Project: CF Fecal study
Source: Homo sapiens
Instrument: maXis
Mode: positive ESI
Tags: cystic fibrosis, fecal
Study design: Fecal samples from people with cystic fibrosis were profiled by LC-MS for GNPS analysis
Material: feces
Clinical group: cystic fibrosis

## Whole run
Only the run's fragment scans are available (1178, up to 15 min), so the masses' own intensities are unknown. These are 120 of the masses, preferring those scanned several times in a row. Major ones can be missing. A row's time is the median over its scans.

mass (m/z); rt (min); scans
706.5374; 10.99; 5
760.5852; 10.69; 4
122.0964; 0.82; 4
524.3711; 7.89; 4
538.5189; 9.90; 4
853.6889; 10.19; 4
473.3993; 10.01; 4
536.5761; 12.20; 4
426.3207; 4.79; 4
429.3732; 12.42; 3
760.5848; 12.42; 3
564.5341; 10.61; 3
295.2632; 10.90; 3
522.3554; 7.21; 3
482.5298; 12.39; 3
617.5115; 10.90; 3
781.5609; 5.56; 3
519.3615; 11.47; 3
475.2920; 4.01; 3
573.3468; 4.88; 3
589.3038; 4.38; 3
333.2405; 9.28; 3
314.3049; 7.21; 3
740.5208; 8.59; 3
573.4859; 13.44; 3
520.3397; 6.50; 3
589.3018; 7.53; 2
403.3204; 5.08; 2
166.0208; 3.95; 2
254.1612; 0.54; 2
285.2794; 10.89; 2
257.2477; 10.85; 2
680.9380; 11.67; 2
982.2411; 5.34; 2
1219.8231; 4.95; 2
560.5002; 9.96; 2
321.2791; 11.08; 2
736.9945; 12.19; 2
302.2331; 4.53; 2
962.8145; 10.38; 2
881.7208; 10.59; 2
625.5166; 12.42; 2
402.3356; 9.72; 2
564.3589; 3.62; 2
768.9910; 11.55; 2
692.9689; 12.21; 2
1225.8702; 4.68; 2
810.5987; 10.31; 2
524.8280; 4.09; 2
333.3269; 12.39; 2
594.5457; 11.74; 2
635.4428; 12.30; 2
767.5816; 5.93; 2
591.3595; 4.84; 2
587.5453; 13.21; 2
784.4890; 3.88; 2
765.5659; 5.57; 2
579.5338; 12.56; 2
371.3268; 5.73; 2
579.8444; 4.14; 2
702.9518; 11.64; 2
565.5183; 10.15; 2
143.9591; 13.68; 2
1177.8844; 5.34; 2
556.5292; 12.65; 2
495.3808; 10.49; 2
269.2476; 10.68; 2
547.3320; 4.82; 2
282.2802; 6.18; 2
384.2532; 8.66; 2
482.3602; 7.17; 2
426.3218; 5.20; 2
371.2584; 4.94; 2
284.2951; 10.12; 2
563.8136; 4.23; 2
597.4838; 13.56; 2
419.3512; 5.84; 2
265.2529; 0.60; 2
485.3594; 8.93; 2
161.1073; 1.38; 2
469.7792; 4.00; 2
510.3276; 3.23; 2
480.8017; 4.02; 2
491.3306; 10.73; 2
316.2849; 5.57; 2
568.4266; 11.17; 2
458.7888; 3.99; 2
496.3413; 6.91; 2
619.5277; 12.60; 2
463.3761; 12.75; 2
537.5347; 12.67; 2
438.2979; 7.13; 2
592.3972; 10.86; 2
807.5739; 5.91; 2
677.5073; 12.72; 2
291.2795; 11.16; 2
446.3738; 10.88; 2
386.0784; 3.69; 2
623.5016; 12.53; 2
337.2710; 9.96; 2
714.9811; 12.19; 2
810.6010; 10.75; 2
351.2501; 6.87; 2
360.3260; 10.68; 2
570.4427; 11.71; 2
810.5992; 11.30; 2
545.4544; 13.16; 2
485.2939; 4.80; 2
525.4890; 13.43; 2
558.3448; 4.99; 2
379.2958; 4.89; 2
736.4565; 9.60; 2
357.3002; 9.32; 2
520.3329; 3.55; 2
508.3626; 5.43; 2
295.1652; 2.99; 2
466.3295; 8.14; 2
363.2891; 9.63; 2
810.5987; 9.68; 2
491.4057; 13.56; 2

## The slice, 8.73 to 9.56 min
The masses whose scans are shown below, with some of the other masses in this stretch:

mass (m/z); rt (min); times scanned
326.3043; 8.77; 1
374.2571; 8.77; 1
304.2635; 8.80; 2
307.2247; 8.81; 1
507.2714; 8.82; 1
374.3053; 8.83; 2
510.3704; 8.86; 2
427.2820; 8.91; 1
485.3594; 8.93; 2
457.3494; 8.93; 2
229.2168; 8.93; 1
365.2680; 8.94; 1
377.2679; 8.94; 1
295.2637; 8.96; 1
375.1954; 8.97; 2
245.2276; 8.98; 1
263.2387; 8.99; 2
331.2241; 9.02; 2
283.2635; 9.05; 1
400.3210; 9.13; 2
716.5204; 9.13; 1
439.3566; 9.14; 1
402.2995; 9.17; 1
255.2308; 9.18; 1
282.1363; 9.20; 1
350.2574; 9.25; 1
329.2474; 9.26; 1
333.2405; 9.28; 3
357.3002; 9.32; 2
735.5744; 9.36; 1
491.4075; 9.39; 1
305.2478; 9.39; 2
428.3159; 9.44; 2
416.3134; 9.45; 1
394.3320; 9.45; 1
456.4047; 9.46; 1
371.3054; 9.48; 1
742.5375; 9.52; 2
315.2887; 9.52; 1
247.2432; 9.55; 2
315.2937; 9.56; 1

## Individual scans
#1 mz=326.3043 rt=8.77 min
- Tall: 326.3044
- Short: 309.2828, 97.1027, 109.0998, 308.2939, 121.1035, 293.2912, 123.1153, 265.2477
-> Composition C20H40NO2+; not identified further.

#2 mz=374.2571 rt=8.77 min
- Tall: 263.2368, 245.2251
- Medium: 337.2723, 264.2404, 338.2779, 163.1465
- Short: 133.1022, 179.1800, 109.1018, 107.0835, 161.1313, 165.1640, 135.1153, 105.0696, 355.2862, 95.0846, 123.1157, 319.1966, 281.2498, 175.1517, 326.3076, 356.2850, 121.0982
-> Best ion formula, uncertain: C25H32N3+.

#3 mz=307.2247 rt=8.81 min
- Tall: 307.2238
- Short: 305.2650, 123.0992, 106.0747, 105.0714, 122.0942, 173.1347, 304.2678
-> Composition C17H32NaO3+; not identified further. Another ion of the same compound would help confirm this.

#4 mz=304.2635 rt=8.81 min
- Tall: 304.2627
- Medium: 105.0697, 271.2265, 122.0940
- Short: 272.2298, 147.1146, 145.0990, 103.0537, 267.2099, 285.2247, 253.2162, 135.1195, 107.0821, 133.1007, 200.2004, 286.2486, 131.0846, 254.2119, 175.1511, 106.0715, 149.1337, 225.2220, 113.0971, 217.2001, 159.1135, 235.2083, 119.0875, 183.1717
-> [M+H]+ of C20H33NO; a weak lead is Phenylethylamide 303.3, CCCCCCCCCCCC(=O)NCCc1ccccc1 or something close to it.

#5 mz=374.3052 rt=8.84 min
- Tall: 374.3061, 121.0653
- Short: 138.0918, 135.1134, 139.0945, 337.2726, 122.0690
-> Ion C24H40NO2+, likely [M+H]+ of C24H39NO2; structure open. Estimated probability 0.93. Likely class: Phenols.
Peak assignments:
374.3061 precursor
138.0918 C8H12NO+
121.0653 C8H9O+

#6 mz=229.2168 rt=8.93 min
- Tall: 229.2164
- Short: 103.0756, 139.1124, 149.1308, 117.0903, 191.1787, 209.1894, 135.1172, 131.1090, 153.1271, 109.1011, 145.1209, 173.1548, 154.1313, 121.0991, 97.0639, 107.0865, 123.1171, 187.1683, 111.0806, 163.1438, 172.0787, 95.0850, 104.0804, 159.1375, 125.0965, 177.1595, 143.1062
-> Composition C14H29O2+; not identified further. This scan alone may not settle the call.

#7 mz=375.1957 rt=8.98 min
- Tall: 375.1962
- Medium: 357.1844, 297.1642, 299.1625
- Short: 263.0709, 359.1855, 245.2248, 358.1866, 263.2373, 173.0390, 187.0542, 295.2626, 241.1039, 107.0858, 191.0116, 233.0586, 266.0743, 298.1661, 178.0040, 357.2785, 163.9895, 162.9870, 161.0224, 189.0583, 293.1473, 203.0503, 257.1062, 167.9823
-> Best ion formula, uncertain: C25H27O3+. Estimated probability 0.65.
Peak assignments:
375.1962 precursor
357.1844 C25H25O2+
299.1625 C19H23O3+
297.1642 C23H21+
263.0709 C17H11O3+
233.0586 C16H9O2+
161.0224 C9H5O3+
107.0858 C8H11+
Ranked candidates for C25H26O3 [M+H]+:
O=C1C(=O)c2ccccc2C(O)=C1CCCc1ccc(C2CCCCC2)cc1: 0.10
something else: 0.90

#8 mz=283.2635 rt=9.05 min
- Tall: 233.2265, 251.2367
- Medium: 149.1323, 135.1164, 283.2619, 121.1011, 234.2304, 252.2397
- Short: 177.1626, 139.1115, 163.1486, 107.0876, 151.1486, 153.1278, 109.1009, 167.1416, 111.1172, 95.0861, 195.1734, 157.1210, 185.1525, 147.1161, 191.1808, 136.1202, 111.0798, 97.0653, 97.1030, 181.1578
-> A weak lead: FA 17:1 methyl ester, C18H34O2, [M+H]+. Estimated probability 0.53.
Peak assignments:
283.2619 precursor
251.2367 C17H31O+
233.2265 C17H29+
195.1734 C13H23O+
185.1525 C11H21O2+
181.1578 C12H21O+
153.1278 C10H17O+
151.1486 C11H19+
149.1323 C11H17+
147.1161 C11H15+
139.1115 C9H15O+
135.1164 C10H15+
121.1011 C9H13+
111.1172 C8H15+
111.0798 C7H11O+
109.1009 C8H13+
97.0653 C6H9O+
95.0861 C7H11+

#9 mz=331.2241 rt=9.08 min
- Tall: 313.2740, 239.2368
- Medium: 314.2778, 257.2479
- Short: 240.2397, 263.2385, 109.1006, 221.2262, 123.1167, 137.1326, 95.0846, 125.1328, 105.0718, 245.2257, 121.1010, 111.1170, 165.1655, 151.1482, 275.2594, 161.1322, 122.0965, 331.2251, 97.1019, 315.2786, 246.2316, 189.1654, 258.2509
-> Small ions: 137.1326 C10H17+, 125.1328 C9H17+, 123.1167 C9H15+, 109.1006 C8H13+.

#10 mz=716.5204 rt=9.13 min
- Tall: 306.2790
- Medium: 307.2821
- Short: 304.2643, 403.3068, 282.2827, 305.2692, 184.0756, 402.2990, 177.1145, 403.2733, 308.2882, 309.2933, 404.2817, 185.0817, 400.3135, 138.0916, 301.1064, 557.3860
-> [M+H]+ of C39H74NO8P; a weak lead is LNAPE 16:0/N-18:2, CCCCCC=CCC=CCCCCCCCC(=O)NCCOP(=O)(O)OCC(O)COC(=O)CCCCCCCCCCCCCCC or something close to it. Estimated probability 0.64. Likely class: Glycerophospholipids. This scan alone may not settle the call.
Peak assignments:
306.2790 C20H36NO+
305.2692 C17H37O4+
304.2643 C20H34NO+
301.1064 C17H17O5+
185.0817 C9H13O4+
184.0756 C12H10NO+
138.0916 C8H12NO+

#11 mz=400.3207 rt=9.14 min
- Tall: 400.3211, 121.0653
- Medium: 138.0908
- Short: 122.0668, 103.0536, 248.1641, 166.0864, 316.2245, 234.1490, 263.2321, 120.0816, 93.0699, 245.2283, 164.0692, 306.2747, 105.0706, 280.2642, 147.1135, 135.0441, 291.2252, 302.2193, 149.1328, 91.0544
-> Ion C26H42NO2+, likely [M+H]+ of C26H41NO2; structure open. Estimated probability 0.75. Likely class: Phenols.
Peak assignments:
400.3211 precursor
248.1641 C15H22NO2+
234.1490 C14H20NO2+
166.0864 C9H12NO2+
138.0908 C8H12NO+
121.0653 C8H9O+
120.0816 C8H10N+
103.0536 C8H7+
93.0699 C7H9+

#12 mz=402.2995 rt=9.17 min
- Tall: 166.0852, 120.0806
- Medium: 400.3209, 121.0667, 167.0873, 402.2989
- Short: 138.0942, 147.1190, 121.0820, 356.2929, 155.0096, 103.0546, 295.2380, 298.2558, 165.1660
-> A weak lead: FA 16:1 amide of phenylalanine, C25H39NO3, [M+H]+. This scan alone may not settle the call. Estimated probability 0.61.
Peak assignments:
402.2989 precursor
356.2929 C24H38NO+
166.0852 C9H12NO2+
120.0806 C8H10N+
103.0546 C8H7+

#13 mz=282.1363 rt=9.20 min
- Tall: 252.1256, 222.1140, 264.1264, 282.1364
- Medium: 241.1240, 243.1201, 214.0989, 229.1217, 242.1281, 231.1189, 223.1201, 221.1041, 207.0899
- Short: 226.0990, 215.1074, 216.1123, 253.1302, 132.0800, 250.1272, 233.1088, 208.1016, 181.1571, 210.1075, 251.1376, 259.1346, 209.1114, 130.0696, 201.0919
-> Neutral losses: H2O to 264.1264, CH2O to 252.1256, C2H4O2 to 222.1140. Small ions: 132.0800 C9H10N+.

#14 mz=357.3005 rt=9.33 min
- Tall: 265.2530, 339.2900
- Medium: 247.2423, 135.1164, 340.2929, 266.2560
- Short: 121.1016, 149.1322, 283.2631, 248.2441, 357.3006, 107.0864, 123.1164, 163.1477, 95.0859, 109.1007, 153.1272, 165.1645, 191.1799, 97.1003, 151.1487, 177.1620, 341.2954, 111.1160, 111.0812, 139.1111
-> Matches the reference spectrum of MG 18:1: C21H40O4, ion [M+H]+. The chain is known only by its carbons and double bonds. (monoacylglycerol).
Peak assignments:
357.3006 precursor
339.2900 C21H39O3+
283.2631 C18H35O2+
265.2530 C18H33O+
247.2423 C18H31+
191.1799 C14H23+
165.1645 C12H21+
163.1477 C12H19+
153.1272 C10H17O+
151.1487 C11H19+
149.1322 C11H17+
139.1111 C9H15O+
135.1164 C10H15+
123.1164 C9H15+
121.1016 C9H13+
111.1160 C8H15+
111.0812 C7H11O+
109.1007 C8H13+
107.0864 C8H11+
97.1003 C7H13+
95.0859 C7H11+

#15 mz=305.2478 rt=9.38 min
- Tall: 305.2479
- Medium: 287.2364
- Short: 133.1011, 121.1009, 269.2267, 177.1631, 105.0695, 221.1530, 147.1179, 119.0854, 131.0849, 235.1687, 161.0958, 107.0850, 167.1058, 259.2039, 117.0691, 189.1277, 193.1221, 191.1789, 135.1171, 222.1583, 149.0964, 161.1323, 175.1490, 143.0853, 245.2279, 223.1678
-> Tentative: FA 20:4 (C20H32O2, [M+H]+). The chain is known only by its carbons and double bonds. Class: fatty acid.
Peak assignments:
305.2479 precursor
287.2364 C20H31O+
269.2267 C20H29+
259.2039 C18H27O+
235.1687 C15H23O2+
223.1678 C14H23O2+
221.1530 C14H21O2+
193.1221 C12H17O2+
191.1789 C14H23+
189.1277 C13H17O+
177.1631 C13H21+
175.1490 C13H19+
167.1058 C10H15O2+
161.1323 C12H17+
161.0958 C11H13O+
149.0964 C10H13O+
135.1171 C10H15+
133.1011 C10H13+
131.0849 C10H11+
121.1009 C9H13+
119.0854 C9H11+
107.0850 C8H11+
105.0695 C8H9+

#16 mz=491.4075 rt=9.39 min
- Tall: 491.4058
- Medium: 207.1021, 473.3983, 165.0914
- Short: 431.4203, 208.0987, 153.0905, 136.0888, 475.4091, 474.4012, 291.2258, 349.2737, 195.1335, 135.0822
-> Best ion formula, uncertain: C31H55O4+. Estimated probability 0.52.
Peak assignments:
491.4058 precursor
473.3983 C31H53O3+
349.2737 C22H37O3+
207.1021 C12H15O3+
165.0914 C10H13O2+
153.0905 C9H13O2+
136.0888 C9H12O+•

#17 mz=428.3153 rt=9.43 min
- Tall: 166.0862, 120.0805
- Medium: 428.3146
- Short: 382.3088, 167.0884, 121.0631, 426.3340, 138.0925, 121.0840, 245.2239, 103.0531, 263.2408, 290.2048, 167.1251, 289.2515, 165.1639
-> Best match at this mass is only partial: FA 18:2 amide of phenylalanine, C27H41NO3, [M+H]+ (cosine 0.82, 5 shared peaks). Neutral losses: CH2O2 to 382.3088. Small ions: 120.0805 C8H10N+.

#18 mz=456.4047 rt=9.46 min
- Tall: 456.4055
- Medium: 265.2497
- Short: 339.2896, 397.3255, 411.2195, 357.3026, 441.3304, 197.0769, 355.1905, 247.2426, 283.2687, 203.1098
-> Best ion formula, uncertain: C27H54NO4+.

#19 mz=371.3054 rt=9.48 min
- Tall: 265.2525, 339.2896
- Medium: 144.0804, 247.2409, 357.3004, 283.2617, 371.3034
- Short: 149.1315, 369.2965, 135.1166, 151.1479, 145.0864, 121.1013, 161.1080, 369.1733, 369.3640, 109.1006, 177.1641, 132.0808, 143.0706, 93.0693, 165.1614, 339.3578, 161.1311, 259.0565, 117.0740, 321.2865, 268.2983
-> Small ions: 151.1479 C11H19+, 149.1315 C11H17+, 144.0804 C10H10N+, 143.0706 C7H11O3+, 135.1166 C10H15+, 132.0808 C9H10N+, 121.1013 C9H13+, 109.1006 C8H13+, 93.0693 C7H9+.

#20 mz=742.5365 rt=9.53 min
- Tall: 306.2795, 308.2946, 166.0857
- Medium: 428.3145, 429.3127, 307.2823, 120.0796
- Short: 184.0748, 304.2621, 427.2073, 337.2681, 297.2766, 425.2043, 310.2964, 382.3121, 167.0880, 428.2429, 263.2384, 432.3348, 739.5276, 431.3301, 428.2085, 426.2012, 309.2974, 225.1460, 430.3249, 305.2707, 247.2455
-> [M+H]+ of C41H76NO8P; probably LNAPE 18:1/N-18:2, CCCCCC=CCC=CCCCCCCCC(=O)NCCOP(=O)(O)OCC(O)COC(=O)CCCCCCCC=CCCCCCCCC or a near isomer. Estimated probability 0.76. Likely class: Glycerophospholipids.
Peak assignments:
431.3301 C24H48O4P+
429.3127 C24H46O4P+
428.3145 C20H47NO6P+
428.2429 C18H39NO8P+
382.3121 C26H40NO+
308.2946 C20H38NO+
306.2795 C20H36NO+
304.2621 C20H34NO+
263.2384 C18H31O+
184.0748 C12H10NO+
166.0857 C9H12NO2+
Ranked candidates for C41H76NO8P [M+H]+:
LNAPE 18:1/N-18:2, CCCCCC=CCC=CCCCCCCCC(=O)NCCOP(=O)(O)OCC(O)COC(=O)CCCCCCCC=CCCCCCCCC: 0.16
LNAPE 36:3|LNAPE 18:2/N-18:1, CCCCCC=CCC=CCCCCCCCC(=O)OCC(O)COP(=O)(O)OCCNC(=O)CCCCCCCC=CCCCCCCCC: 0.08
CCCCCC=CCC=CCCCCCCCC(=O)NCCOP(=O)(O)OCC(O)COC(=O)CCCCCCCCCC=CCCCCCC: 0.07
CCCCCC=CCC=CCCCCCCCC(=O)NCCOP(=O)(O)OCC(COC=CCCCCCCCCCCCCCC)OC(C)=O: 0.06
CCCCCC=CCC=CCCCCCCCC(=O)NCCOP(=O)(O)OCC(COC=CCCCCCCCCCCC(C)C)OC(=O)CC: 0.06
something else: 0.57

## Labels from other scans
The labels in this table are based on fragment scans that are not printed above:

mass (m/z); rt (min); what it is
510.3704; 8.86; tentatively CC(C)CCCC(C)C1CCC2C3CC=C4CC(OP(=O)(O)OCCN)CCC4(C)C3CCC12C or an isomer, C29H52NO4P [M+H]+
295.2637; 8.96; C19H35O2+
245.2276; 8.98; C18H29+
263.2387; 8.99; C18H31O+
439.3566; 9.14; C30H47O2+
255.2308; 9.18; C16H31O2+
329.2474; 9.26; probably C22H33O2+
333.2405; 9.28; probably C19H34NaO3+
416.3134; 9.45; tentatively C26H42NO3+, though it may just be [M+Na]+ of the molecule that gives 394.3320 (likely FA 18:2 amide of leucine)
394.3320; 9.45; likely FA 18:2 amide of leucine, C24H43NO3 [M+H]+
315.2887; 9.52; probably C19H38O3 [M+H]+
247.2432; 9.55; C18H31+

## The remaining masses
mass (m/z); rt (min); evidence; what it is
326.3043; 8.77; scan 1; probably C20H40NO2+
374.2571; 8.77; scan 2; tentatively C25H32N3+
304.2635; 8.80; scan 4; tentatively Phenylethylamide 303.3 or an isomer, C20H33NO [M+H]+
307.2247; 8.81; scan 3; probably C17H32NaO3+
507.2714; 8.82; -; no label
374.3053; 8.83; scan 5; probably C24H39NO2 [M+H]+
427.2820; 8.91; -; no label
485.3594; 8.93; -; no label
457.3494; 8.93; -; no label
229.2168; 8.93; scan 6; probably C14H29O2+
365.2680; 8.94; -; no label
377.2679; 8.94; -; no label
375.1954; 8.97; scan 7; tentatively C25H27O3+
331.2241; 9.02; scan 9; no label
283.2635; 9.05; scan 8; tentatively FA 17:1 methyl ester, C18H34O2 [M+H]+
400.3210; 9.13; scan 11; probably C26H41NO2 [M+H]+
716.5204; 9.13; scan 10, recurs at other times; tentatively LNAPE 16:0/N-18:2 or an isomer, C39H74NO8P [M+H]+ (perhaps background, or a peak's tail)
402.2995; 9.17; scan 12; tentatively FA 16:1 amide of phenylalanine, C25H39NO3 [M+H]+
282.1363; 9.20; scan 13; no label
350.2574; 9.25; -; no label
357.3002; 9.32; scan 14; putatively MG 18:1, C21H40O4 [M+H]+
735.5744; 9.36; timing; probably [2M+Na]+ of the molecule that gives 357.3002 (putatively MG 18:1)
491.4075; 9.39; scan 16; tentatively C31H55O4+
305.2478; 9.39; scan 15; tentatively FA 20:4 or an isomer, C20H32O2 [M+H]+
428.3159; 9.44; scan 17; no label
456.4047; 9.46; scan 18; tentatively C27H54NO4+
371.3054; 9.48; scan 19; no label
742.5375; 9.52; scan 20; likely LNAPE 18:1/N-18:2 or an isomer, C41H76NO8P [M+H]+
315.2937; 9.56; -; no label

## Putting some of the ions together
- At 9.32 min, 2 masses probably come from one molecule, putatively MG 18:1 (C21H40O4): 357.3002 [M+H]+ and 735.5744 [2M+Na]+.